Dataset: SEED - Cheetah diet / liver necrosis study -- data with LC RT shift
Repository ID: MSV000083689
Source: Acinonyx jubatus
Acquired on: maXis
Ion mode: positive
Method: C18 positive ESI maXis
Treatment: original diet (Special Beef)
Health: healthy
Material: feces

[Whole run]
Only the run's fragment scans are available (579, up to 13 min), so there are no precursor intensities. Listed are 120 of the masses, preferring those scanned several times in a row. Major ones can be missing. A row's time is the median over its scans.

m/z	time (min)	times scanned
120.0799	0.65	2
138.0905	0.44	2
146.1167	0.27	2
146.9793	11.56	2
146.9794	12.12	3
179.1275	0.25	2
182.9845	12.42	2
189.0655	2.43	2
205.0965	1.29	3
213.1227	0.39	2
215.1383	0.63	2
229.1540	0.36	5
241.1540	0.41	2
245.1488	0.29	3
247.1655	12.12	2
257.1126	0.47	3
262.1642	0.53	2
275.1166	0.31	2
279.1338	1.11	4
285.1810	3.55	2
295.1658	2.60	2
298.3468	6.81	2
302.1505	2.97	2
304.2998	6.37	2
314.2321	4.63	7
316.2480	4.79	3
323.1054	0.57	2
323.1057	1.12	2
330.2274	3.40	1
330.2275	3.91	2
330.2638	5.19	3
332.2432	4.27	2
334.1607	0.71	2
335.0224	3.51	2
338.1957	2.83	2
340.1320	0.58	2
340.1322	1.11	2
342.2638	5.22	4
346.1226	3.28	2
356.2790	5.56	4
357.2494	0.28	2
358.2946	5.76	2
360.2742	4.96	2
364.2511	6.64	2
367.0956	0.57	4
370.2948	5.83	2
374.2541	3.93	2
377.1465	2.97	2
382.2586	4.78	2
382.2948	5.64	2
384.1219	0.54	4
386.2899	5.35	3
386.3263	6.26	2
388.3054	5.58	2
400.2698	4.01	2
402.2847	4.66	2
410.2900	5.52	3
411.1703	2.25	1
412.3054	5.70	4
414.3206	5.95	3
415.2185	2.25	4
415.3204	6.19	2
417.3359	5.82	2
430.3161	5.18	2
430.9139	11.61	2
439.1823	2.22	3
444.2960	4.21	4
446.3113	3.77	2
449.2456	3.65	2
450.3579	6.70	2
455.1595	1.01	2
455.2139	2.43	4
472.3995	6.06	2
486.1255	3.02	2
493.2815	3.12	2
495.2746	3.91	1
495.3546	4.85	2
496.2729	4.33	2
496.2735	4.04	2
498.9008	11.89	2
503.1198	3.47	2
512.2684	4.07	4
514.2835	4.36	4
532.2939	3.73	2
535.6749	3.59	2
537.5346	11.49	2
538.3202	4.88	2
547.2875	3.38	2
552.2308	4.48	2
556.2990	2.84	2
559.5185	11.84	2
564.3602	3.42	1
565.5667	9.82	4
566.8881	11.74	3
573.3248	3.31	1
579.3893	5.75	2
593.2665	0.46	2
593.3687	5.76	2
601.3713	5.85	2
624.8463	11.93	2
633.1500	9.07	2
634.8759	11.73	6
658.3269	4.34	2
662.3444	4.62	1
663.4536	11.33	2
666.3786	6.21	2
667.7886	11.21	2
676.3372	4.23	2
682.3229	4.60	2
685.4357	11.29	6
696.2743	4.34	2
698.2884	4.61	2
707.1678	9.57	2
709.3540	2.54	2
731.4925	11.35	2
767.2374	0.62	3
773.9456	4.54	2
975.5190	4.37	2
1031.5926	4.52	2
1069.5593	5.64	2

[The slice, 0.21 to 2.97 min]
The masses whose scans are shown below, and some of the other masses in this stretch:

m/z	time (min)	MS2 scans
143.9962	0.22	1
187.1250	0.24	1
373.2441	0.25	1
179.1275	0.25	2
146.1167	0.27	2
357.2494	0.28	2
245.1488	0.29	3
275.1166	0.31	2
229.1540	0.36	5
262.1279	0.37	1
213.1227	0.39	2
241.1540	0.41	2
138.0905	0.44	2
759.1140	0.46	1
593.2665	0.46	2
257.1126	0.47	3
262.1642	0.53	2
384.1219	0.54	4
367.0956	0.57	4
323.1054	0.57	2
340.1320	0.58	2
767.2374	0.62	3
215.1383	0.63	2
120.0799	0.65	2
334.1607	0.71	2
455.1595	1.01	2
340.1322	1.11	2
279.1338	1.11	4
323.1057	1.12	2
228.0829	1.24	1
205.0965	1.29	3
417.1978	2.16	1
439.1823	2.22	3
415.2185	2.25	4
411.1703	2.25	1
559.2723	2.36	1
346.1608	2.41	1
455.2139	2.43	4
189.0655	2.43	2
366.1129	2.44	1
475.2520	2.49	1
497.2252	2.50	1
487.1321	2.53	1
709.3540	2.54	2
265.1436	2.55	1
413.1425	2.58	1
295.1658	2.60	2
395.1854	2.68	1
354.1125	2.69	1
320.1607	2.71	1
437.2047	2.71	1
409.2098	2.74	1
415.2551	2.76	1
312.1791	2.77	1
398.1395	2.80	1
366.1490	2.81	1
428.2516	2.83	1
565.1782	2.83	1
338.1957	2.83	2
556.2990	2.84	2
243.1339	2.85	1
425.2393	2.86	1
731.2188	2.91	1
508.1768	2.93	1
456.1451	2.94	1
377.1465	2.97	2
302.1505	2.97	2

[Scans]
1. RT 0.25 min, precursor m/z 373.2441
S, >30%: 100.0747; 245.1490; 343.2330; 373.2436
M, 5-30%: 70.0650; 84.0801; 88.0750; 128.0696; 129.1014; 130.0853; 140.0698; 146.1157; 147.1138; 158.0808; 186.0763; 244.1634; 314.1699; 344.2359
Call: The ion is C17H33N4O5+.
Peak assignments:
- 373.2436 = precursor
- 343.2330 = C16H31N4O4+
- 314.1699 = C14H24N3O5+
- 245.1490 = C11H21N2O4+
- 186.0763 = C8H12NO4+
- 158.0808 = C7H12NO3+
- 140.0698 = C7H10NO2+
- 130.0853 = C6H12NO2+
- 129.1014 = C6H13N2O+
- 128.0696 = C6H10NO2+
- 100.0747 = C5H10NO+
- 88.0750 = C4H10NO+
- 84.0801 = C5H10N+
- 70.0650 = C4H8N+

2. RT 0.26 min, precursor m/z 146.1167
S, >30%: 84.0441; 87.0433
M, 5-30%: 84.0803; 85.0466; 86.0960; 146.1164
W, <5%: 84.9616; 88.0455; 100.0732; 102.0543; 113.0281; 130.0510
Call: The ion is C7H16NO2+. Class: Organonitrogen compounds.
Peak assignments:
- 146.1164 = precursor
- 87.0433 = C4H7O2+
- 86.0960 = C5H12N+
- 84.0803 = C5H10N+
- 84.0441 = C4H6NO+

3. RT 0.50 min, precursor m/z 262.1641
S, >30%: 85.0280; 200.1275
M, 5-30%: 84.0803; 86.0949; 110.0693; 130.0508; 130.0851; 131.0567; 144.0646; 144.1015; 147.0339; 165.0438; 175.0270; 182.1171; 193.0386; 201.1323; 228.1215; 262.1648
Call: Level 3: CAR 5:0;O | C12H23NO5 | [M+H]+.
Peak assignments:
- 262.1648 = precursor
- 228.1215 = C11H18NO4+
- 200.1275 = C10H18NO3+
- 182.1171 = C10H16NO2+
- 144.1015 = C7H14NO2+
- 144.0646 = C6H10NO3+
- 130.0851 = C6H12NO2+
- 85.0280 = C4H5O2+
- 84.0803 = C5H10N+

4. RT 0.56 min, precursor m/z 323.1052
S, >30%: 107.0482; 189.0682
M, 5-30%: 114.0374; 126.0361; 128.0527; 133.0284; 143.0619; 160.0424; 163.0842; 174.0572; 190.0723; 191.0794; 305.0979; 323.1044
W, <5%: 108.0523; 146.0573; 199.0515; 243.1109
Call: Ion C15H19N2O4S+, likely [M+H]+ of C15H18N2O4S; structure open.
Peak assignments:
- 323.1044 = precursor
- 189.0682 = C7H13N2O2S+
- 174.0572 = C7H12NO2S+
- 160.0424 = C6H10NO2S+
- 133.0284 = C8H5O2+
- 128.0527 = C6H10NS+
- 126.0361 = C6H8NS+
- 114.0374 = C5H8NS+
- 107.0482 = C7H7O+

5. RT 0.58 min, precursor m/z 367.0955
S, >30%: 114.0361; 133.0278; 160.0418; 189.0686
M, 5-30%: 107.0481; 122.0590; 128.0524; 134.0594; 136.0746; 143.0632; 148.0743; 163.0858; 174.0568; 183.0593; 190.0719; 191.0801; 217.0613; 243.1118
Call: Ion C16H19N2O6S+, likely [M+H]+ of C16H18N2O6S; structure open.
Peak assignments:
- 243.1118 = C14H15N2O2+
- 191.0801 = C10H11N2O2+
- 174.0568 = C7H12NO2S+
- 163.0858 = C9H11N2O+
- 160.0418 = C6H10NO2S+
- 148.0743 = C9H10NO+
- 143.0632 = C6H11N2S+
- 136.0746 = C8H10NO+
- 134.0594 = C8H8NO+
- 133.0278 = C8H5O2+
- 128.0524 = C6H10NS+
- 122.0590 = C7H8NO+
- 114.0361 = C5H8NS+
- 107.0481 = C7H7O+

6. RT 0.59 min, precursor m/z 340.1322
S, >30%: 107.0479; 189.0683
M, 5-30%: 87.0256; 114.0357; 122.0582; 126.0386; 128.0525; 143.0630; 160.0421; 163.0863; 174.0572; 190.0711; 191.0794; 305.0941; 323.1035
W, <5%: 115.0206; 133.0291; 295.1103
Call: [M+H]+ of C15H21N3O4S; best candidate, uncertain: CC1(C)SC(CNC(=O)C(N)c2ccc(O)cc2)NC1C(=O)O. Class: Carboxylic acids and derivatives.
Candidates for C15H21N3O4S [M+H]+, with the chance of each:
- CC1(C)SC(CNC(=O)C(N)c2ccc(O)cc2)NC1C(=O)O 62%
- something else 38%
Peak assignments:
- 323.1035 = C15H19N2O4S+
- 305.0941 = C15H17N2O3S+
- 189.0683 = C7H13N2O2S+
- 174.0572 = C7H12NO2S+
- 163.0863 = C9H11N2O+
- 160.0421 = C6H10NO2S+
- 143.0630 = C6H11N2S+
- 128.0525 = C6H10NS+
- 107.0479 = C7H7O+
- 87.0256 = C4H7S+

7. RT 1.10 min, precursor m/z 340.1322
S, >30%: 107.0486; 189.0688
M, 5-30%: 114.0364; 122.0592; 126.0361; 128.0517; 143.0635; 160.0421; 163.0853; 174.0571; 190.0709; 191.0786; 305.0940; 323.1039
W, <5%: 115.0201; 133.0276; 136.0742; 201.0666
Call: [M+H]+ of C15H21N3O4S; best candidate, uncertain: CC1(C)SC(CNC(=O)C(N)c2ccc(O)cc2)NC1C(=O)O. Class: Carboxylic acids and derivatives.
Candidates for C15H21N3O4S [M+H]+, with the chance of each:
- CC1(C)SC(CNC(=O)C(N)c2ccc(O)cc2)NC1C(=O)O 63%
- something else 37%
Peak assignments:
- 323.1039 = C15H19N2O4S+
- 305.0940 = C15H17N2O3S+
- 189.0688 = C7H13N2O2S+
- 174.0571 = C7H12NO2S+
- 163.0853 = C9H11N2O+
- 160.0421 = C6H10NO2S+
- 143.0635 = C6H11N2S+
- 128.0517 = C6H10NS+
- 126.0361 = C6H8NS+
- 122.0592 = C7H8NO+
- 114.0364 = C5H8NS+
- 107.0486 = C7H7O+

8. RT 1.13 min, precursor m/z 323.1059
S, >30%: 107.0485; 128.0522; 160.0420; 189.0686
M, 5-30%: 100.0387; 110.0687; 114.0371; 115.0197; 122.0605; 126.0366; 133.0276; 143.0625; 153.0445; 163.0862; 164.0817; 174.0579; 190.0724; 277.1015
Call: Comes out with scan 7, and together they fit one molecule, C15H21N3O4S, as [M+H]+ there and [M+H-NH3]+ here. The ion is then C15H19N2O4S+.
Peak assignments:
- 189.0686 = C7H13N2O2S+
- 174.0579 = C7H12NO2S+
- 163.0862 = C9H11N2O+
- 160.0420 = C6H10NO2S+
- 143.0625 = C6H11N2S+
- 133.0276 = C8H5O2+
- 128.0522 = C6H10NS+
- 126.0366 = C6H8NS+
- 122.0605 = C7H8NO+
- 114.0371 = C5H8NS+
- 107.0485 = C7H7O+
- 100.0387 = C4H6NO2+

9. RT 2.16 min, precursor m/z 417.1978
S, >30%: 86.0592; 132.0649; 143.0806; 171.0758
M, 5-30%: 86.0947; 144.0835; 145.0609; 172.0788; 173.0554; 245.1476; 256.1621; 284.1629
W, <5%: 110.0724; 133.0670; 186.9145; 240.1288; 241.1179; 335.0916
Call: Ion C17H29N4O8+, likely [M+H]+ of C17H28N4O8; structure open.
Candidates for C17H28N4O8 [M+H]+, with the chance of each:
- CC(C)CC(NC(=O)CNC(=O)C(N)CC(=O)O)C(=O)N1CC(O)CC1C(=O)O (in silico) 7%
- CCC(C)C(NC(=O)C(CC(=O)O)NC(=O)CN)C(=O)N1CC(O)CC1C(=O)O (in silico) 4%
- something else 89%
Peak assignments:
- 284.1629 = C16H20N4O+•
- 245.1476 = C11H21N2O4+
- 173.0554 = C6H9N2O4+
- 171.0758 = C7H11N2O3+
- 145.0609 = C5H9N2O3+
- 143.0806 = C6H11N2O2+
- 132.0649 = C5H10NO3+
- 86.0592 = C4H8NO+

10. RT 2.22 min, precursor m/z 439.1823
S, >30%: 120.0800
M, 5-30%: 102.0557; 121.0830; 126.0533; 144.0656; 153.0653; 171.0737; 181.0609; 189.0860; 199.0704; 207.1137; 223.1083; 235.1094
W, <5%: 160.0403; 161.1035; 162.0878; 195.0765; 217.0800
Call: Ion C19H27N4O8+, likely [M+H]+ of C19H26N4O8; structure open. Class: Polypeptides.
Candidates for C19H26N4O8 [M+H]+, with the chance of each:
- NC(CCC(=O)O)C(=O)NC(CO)C(=O)NC(Cc1ccccc1)C(=O)NCC(=O)O (in silico) 22%
- something else 78%
Peak assignments:
- 199.0704 = C8H11N2O4+
- 195.0765 = C9H11N2O3+
- 189.0860 = C7H13N2O4+
- 181.0609 = C8H9N2O3+
- 161.1035 = C5H13N4O2+
- 153.0653 = C7H9N2O2+
- 144.0656 = C6H10NO3+
- 126.0533 = C4H6N4O+•
- 120.0800 = C8H10N+

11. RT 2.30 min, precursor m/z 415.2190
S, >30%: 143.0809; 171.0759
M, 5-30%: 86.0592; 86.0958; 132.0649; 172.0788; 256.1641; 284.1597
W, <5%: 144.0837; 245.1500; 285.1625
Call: Ion C18H31N4O7+, likely [M+H]+ of C18H30N4O7; structure open. Class: Carboxylic acids and derivatives.
Candidates for C18H30N4O7 [M+H]+, with the chance of each:
- CC(C)CC(NC(=O)CNC(=O)C1CC(O)CN1)C(=O)N1CC(O)CC1C(=O)O (in silico) 7%
- CC(=O)NC(C)C(=O)NCC(=O)NC(CC(C)C)C(=O)N1CC(O)CC1C(=O)O (in silico) 3%
- something else 90%
Peak assignments:
- 284.1597 = C13H22N3O4+
- 256.1641 = C12H22N3O3+
- 171.0759 = C7H11N2O3+
- 143.0809 = C6H11N2O2+
- 132.0649 = C5H10NO3+
- 86.0958 = C5H12N+
- 86.0592 = C4H8NO+

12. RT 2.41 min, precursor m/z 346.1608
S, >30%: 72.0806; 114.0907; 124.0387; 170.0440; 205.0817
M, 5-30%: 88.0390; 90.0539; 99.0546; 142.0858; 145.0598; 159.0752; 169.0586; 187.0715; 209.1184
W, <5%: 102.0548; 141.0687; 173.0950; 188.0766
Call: Ion C14H24N3O7+, likely [M+H]+ of C14H23N3O7; structure open. Class: Polypeptides.
Candidates for C14H23N3O7 [M+H]+, with the chance of each:
- CC(=O)NC(C(=O)NC(CC(=O)O)C(=O)NC(C)C(=O)O)C(C)C (in silico) 22%
- CC(=O)NC(C(=O)NC(C)C(=O)NC(CC(=O)O)C(=O)O)C(C)C 3%
- something else 75%
Peak assignments:
- 205.0817 = C7H13N2O5+
- 187.0715 = C7H11N2O4+
- 173.0950 = C12H13O+
- 170.0440 = C7H8NO4+
- 159.0752 = C6H11N2O3+
- 145.0598 = C5H9N2O3+
- 142.0858 = C7H12NO2+
- 141.0687 = C11H9+
- 124.0387 = C6H6NO2+
- 114.0907 = C6H12NO+
- 99.0546 = C4H7N2O+
- 90.0539 = C3H8NO2+
- 88.0390 = C3H6NO2+
- 72.0806 = C4H10N+

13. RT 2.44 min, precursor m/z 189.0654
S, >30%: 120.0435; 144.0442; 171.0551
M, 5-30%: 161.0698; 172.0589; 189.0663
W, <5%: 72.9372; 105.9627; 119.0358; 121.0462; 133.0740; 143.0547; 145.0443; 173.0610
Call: Ion C10H9N2O2+, likely [M+H]+ of C10H8N2O2; structure open.
Peak assignments:
- 189.0663 = precursor
- 171.0551 = C10H7N2O+
- 161.0698 = C9H9N2O+
- 144.0442 = C9H6NO+
- 120.0435 = C7H6NO+

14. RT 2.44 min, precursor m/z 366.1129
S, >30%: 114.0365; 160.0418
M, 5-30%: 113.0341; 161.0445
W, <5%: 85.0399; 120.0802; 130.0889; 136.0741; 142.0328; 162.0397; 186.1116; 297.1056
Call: Level 3: related to the [M+H]+ ion of Phenethicillin, CC(Oc1ccccc1)C(=O)NC1C(=O)N2C1SC(C)(C)C2C(=O)O, with +N -CH (+0.9952 Da). Formula C16H19N3O5S, [M+H]+. The link is tentative.
Peak assignments:
- 162.0397 = C5H8NO5+
- 160.0418 = C6H10NO2S+
- 114.0365 = C5H8NS+
- 113.0341 = C4H5N2O2+

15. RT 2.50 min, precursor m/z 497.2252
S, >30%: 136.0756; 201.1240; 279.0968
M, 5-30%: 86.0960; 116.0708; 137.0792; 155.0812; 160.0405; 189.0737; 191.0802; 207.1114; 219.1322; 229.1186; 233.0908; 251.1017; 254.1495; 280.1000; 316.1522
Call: Ion C22H33N4O9+, likely [M+H]+ of C22H32N4O9; structure open. Class: Polypeptides.
Peak assignments:
- 279.0968 = C13H15N2O5+
- 254.1495 = C12H20N3O3+
- 251.1017 = C12H15N2O4+
- 233.0908 = C12H13N2O3+
- 229.1186 = C10H17N2O4+
- 219.1322 = C9H19N2O4+
- 207.1114 = C11H15N2O2+
- 191.0802 = C10H11N2O2+
- 155.0812 = C7H11N2O2+
- 136.0756 = C8H10NO+
- 116.0708 = C5H10NO2+
- 86.0960 = C5H12N+

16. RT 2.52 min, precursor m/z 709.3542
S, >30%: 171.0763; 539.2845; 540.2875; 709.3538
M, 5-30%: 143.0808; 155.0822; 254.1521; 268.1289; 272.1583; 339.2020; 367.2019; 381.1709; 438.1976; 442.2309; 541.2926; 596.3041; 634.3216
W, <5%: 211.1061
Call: Losses from the precursor: C2H5NO2 to 634.3216. Low-mass fragments fit 143.0808 C6H11N2O2+.

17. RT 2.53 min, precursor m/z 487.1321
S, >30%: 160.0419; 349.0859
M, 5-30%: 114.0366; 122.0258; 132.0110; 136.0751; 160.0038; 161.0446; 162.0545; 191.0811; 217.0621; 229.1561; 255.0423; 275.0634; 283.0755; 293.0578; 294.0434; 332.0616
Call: Best ion formula, uncertain: C19H27N4O7S2+.
Peak assignments:
- 349.0859 = C13H21N2O5S2+
- 332.0616 = C13H18NO5S2+
- 294.0434 = C13H12NO5S+
- 191.0811 = C10H11N2O2+
- 162.0545 = C9H8NO2+
- 160.0419 = C6H10NO2S+
- 136.0751 = C8H10NO+
- 132.0110 = C4H6NO2S+
- 122.0258 = C3H8NO2S+
- 114.0366 = C5H8NS+

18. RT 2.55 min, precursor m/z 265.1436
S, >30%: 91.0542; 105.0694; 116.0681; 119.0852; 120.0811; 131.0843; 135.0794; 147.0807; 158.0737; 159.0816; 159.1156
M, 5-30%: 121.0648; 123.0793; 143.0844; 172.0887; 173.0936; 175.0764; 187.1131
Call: Losses from the precursor: C6H10O4 to 119.0852. Low-mass fragments fit 159.1156 C12H15+, 143.0844 C11H11+, 121.0648 C8H9O+, 120.0811 C8H10N+, 119.0852 C9H11+, 105.0694 C8H9+, 91.0542 C7H7+. Possible markers: 120.0811 (phenylalanine immonium), 91.0542 (benzyl or tropylium).

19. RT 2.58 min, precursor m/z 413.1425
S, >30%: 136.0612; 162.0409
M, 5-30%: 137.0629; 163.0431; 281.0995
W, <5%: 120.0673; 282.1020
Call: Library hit: N6-Threonylcarbamoyladenosine; C15H20N6O8; [M+H]+; CC(O)C(NC(=O)Nc1ncnc2c1ncn2C1OC(CO)C(O)C1O)C(=O)O. Belongs to Nucleosides, nucleotides, and analogues > Purine nucleosides.
Peak assignments:
- 162.0409 = C6H4N5O+
- 136.0612 = C5H6N5+ protonated adenine

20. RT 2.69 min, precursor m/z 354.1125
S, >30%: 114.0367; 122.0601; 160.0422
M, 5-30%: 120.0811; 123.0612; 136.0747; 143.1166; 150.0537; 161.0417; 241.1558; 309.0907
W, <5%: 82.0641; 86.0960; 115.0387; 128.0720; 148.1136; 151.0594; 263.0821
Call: Best ion formula, uncertain: C15H20N3O5S+.
Peak assignments:
- 309.0907 = C14H17N2O4S+
- 161.0417 = C10H9S+
- 160.0422 = C6H10NO2S+
- 150.0537 = C8H8NO2+
- 143.1166 = C7H15N2O+
- 136.0747 = C8H10NO+
- 122.0601 = C7H8NO+
- 120.0811 = C8H10N+
- 114.0367 = C5H8NS+
- 86.0960 = C5H12N+
- 82.0641 = C5H8N+

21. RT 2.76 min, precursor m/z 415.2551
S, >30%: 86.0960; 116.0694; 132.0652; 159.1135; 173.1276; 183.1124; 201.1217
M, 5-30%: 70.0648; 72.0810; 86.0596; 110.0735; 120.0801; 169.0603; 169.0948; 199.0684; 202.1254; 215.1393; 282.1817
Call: Ion C19H35N4O6+, likely [M+H]+ of C19H34N4O6; structure open.
Candidates for C19H34N4O6 [M+H]+, with the chance of each:
- CC(C)CC(N)C(=O)NC(CO)C(=O)NC(C(=O)N1CCCC1C(=O)O)C(C)C (in silico) 9%
- CCC(C)C(N)C(=O)NC(CO)C(=O)NC(C(=O)N1CCCC1C(=O)O)C(C)C (in silico) 5%
- something else 86%
Peak assignments:
- 215.1393 = C10H19N2O3+
- 183.1124 = C9H15N2O2+
- 173.1276 = C8H17N2O2+
- 169.0603 = C7H9N2O3+
- 132.0652 = C5H10NO3+
- 120.0801 = C8H10N+
- 116.0694 = C5H10NO2+
- 86.0960 = C5H12N+
- 86.0596 = C4H8NO+
- 72.0810 = C4H10N+
- 70.0648 = C4H8N+

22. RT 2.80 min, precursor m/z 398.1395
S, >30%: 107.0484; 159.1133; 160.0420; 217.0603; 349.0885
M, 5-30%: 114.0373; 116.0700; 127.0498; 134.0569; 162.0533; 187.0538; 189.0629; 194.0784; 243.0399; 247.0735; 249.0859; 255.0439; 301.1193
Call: Best ion formula, uncertain: C17H24N3O6S+.
Peak assignments:
- 301.1193 = C13H21N2O4S+
- 249.0859 = C12H13N2O4+
- 247.0735 = C9H15N2O4S+
- 217.0603 = C11H9N2O3+
- 160.0420 = C6H10NO2S+
- 159.1133 = C7H15N2O2+
- 127.0498 = C5H7N2O2+
- 116.0700 = C5H10NO2+
- 114.0373 = C5H8NS+
- 107.0484 = C7H7O+

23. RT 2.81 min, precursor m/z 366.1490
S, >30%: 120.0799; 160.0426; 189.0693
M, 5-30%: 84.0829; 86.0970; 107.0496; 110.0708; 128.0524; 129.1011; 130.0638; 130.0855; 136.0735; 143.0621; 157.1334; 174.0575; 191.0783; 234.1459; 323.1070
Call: Low-mass fragments fit 157.1334 C8H17N2O+, 120.0799 C8H10N+, 110.0708 C5H8N3+. Possible markers: 120.0799 (phenylalanine immonium).

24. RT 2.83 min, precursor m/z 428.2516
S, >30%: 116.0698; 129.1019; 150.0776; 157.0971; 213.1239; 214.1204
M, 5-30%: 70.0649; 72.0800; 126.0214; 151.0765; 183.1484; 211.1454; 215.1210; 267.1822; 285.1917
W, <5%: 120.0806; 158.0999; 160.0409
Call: Tentatively CC(C)C(NC(=O)CN)C(=O)NCC(=O)NC(C(=O)N1CCCC1C(=O)O)C(C)C or a related isomer (C19H33N5O6, [M+H]+). Class: Polypeptides.
Peak assignments:
- 285.1917 = C13H25N4O3+
- 214.1204 = C12H14N4+•
- 183.1484 = C10H19N2O+
- 157.0971 = C7H13N2O2+
- 150.0776 = C6H8N5+
- 129.1019 = C6H13N2O+
- 120.0806 = C8H10N+
- 116.0698 = C5H10NO2+
- 72.0800 = C4H10N+
- 70.0649 = C4H8N+

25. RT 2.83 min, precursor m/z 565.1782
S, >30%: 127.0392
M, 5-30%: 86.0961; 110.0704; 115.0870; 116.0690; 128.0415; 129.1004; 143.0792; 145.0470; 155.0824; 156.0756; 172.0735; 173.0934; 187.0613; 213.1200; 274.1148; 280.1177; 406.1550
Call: Low-mass fragments fit 156.0756 C6H10N3O2+, 127.0392 C6H7O3+, 115.0870 C5H11N2O+, 110.0704 C5H8N3+, 86.0961 C5H12N+.

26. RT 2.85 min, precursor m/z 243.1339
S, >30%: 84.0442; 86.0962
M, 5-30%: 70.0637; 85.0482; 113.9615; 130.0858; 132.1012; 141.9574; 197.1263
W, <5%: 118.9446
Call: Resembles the [M+H]+ spectrum of Pyroglutamylvaline (CC(C)C(NC(=O)C1CCC(=O)N1)C(=O)O, m/z 229.1183); the precursor differs by +CH2. That gives C11H18N2O4 ([M+H]+). Most simply one more CH2 (methylated form or homolog), position undetermined. Treat the relationship as a lead only.
Peak assignments:
- 132.1012 = C6H14NO2+
- 130.0858 = C6H12NO2+
- 86.0962 = C5H12N+
- 84.0442 = C4H6NO+

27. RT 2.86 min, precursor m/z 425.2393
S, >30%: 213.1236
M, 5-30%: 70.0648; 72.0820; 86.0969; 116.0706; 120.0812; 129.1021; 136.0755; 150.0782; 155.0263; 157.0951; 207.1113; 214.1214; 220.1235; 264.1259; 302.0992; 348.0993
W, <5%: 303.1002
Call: The ion is C20H33N4O6+.
Peak assignments:
- 214.1214 = C14H16NO+
- 213.1236 = C10H17N2O3+
- 207.1113 = C11H15N2O2+
- 150.0782 = C8H10N2O+•
- 136.0755 = C8H10NO+
- 129.1021 = C6H13N2O+
- 120.0812 = C8H10N+
- 116.0706 = C5H10NO2+
- 86.0969 = C5H12N+
- 70.0648 = C4H8N+

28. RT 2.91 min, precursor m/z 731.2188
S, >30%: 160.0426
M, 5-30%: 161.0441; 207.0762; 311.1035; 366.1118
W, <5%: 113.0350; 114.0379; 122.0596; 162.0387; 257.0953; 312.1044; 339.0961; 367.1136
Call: The ion is C32H39N6O10S2+. Class: Peptidomimetics.
Peak assignments:
- 207.0762 = C10H11N2O3+
- 162.0387 = C5H8NO5+
- 160.0426 = C6H10NO2S+

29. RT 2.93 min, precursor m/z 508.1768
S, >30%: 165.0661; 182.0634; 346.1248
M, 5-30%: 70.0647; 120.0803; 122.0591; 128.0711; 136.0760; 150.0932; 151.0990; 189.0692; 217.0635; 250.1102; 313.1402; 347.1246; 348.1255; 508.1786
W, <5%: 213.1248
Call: Best ion formula, uncertain: C23H30N3O8S+.
Candidates for C23H29N3O8S [M+H]+, with the chance of each:
- COc1cc2[nH]c(SCc3ncc(C)c(OC)c3C)nc2cc1OC1OC(CO)C(O)C(O)C1O (in silico) 11%
- something else 89%
Peak assignments:
- 508.1786 = precursor
- 347.1246 = C14H23N2O6S+
- 313.1402 = C17H19N3O3+•
- 250.1102 = C10H20NO4S+
- 182.0634 = C9H12NOS+
- 165.0661 = C8H9N2O2+
- 151.0990 = C9H13NO+•
- 150.0932 = C6H16NOS+
- 136.0760 = C8H10NO+
- 128.0711 = C6H10NO2+
- 122.0591 = C7H8NO+
- 120.0803 = C8H10N+
- 70.0647 = C4H8N+

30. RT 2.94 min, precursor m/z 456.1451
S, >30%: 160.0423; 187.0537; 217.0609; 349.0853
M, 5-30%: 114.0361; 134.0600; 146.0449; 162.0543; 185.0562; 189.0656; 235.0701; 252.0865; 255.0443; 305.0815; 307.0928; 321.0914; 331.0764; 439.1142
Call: Best ion formula, uncertain: C19H26N3O8S+.
Peak assignments:
- 439.1142 = C19H23N2O8S+
- 349.0853 = C16H17N2O5S+
- 321.0914 = C18H15N3OS+•
- 307.0928 = C14H15N2O6+
- 305.0815 = C14H15N3O3S+•
- 252.0865 = C12H14NO5+
- 235.0701 = C11H11N2O4+
- 217.0609 = C11H9N2O3+
- 189.0656 = C10H9N2O2+
- 162.0543 = C9H8NO2+
- 160.0423 = C6H10NO2S+
- 146.0449 = C5H8NO4+
- 134.0600 = C8H8NO+
- 114.0361 = C5H8NS+

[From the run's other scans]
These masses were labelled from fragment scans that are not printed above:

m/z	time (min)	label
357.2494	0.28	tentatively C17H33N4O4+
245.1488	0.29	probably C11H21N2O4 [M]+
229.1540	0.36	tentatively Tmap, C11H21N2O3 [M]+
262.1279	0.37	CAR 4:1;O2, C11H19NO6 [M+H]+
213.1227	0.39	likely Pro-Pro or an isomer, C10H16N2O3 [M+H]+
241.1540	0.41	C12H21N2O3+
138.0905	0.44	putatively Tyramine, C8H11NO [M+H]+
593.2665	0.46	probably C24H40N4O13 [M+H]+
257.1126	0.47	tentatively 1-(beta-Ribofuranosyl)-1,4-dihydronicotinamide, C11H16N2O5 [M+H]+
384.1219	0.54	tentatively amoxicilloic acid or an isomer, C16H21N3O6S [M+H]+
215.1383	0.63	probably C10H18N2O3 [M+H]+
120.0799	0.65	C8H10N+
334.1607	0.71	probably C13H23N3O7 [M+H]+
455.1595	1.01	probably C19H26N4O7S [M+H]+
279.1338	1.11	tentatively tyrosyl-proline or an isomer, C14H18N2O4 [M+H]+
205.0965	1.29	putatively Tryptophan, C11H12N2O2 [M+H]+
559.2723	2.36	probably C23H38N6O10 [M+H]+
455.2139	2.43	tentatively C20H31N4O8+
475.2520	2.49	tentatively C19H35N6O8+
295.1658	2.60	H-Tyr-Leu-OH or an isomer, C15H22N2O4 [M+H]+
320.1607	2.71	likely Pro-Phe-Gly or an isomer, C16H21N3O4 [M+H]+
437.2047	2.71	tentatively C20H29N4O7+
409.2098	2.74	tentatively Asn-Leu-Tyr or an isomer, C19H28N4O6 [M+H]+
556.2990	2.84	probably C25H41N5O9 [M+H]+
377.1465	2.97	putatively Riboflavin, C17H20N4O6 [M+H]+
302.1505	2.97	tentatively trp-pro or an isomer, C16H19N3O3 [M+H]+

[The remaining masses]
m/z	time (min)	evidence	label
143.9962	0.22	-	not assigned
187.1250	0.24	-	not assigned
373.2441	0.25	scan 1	C17H33N4O5+
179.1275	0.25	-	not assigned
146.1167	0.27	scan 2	C7H16NO2+
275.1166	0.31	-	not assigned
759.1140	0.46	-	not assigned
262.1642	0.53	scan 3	CAR 5:0;O, C12H23NO5 [M+H]+
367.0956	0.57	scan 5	probably C16H18N2O6S [M+H]+
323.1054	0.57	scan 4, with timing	probably [M+H-NH3]+ of the molecule that gives 340.1320 (tentatively CC1(C)SC(CNC(=O)C(N)c2ccc(O)cc2)NC1C(=O)O)
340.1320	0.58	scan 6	tentatively CC1(C)SC(CNC(=O)C(N)c2ccc(O)cc2)NC1C(=O)O, C15H21N3O4S [M+H]+
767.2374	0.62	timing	probably [2M+H]+ of the molecule that gives 384.1219 (tentatively amoxicilloic acid or an isomer)
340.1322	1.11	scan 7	tentatively CC1(C)SC(CNC(=O)C(N)c2ccc(O)cc2)NC1C(=O)O, C15H21N3O4S [M+H]+
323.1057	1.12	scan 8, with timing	probably [M+H-NH3]+ of the molecule that gives 340.1322 (tentatively CC1(C)SC(CNC(=O)C(N)c2ccc(O)cc2)NC1C(=O)O)
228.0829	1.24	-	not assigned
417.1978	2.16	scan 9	probably C17H28N4O8 [M+H]+
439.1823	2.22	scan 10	probably C19H26N4O8 [M+H]+
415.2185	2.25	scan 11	probably C18H30N4O7 [M+H]+
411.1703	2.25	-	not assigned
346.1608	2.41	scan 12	probably C14H23N3O7 [M+H]+
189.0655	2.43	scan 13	probably C10H8N2O2 [M+H]+
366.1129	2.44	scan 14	probably C16H19N3O5S [M+H]+
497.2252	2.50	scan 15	probably C22H32N4O9 [M+H]+
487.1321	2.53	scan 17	tentatively C19H27N4O7S2+
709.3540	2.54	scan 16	not assigned
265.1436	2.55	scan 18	not assigned
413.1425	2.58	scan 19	putatively N6-Threonylcarbamoyladenosine, C15H20N6O8 [M+H]+
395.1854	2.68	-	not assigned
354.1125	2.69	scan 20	tentatively C15H20N3O5S+
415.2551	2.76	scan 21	probably C19H34N4O6 [M+H]+
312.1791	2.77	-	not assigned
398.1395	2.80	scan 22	tentatively C17H24N3O6S+
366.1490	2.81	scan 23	not assigned
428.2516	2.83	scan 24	tentatively CC(C)C(NC(=O)CN)C(=O)NCC(=O)NC(C(=O)N1CCCC1C(=O)O)C(C)C or an isomer, C19H33N5O6 [M+H]+
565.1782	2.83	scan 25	not assigned
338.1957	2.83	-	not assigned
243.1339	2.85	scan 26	probably C11H18N2O4 [M+H]+
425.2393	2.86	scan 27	C20H33N4O6+
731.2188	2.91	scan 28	C32H39N6O10S2+
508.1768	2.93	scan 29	tentatively C23H30N3O8S+
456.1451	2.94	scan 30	tentatively C19H26N3O8S+

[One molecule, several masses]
- At 0.54 min, 2 masses probably come from one molecule, tentatively amoxicilloic acid or an isomer (C16H21N3O6S): 384.1219 [M+H]+ and 767.2374 [2M+H]+.
- At 0.58 min, 2 masses probably come from one molecule, tentatively CC1(C)SC(CNC(=O)C(N)c2ccc(O)cc2)NC1C(=O)O (C15H21N3O4S): 340.1320 [M+H]+ and 323.1054 [M+H-NH3]+.
- At 1.11 min, 2 masses probably come from one molecule, tentatively CC1(C)SC(CNC(=O)C(N)c2ccc(O)cc2)NC1C(=O)O (C15H21N3O4S): 340.1322 [M+H]+ and 323.1057 [M+H-NH3]+.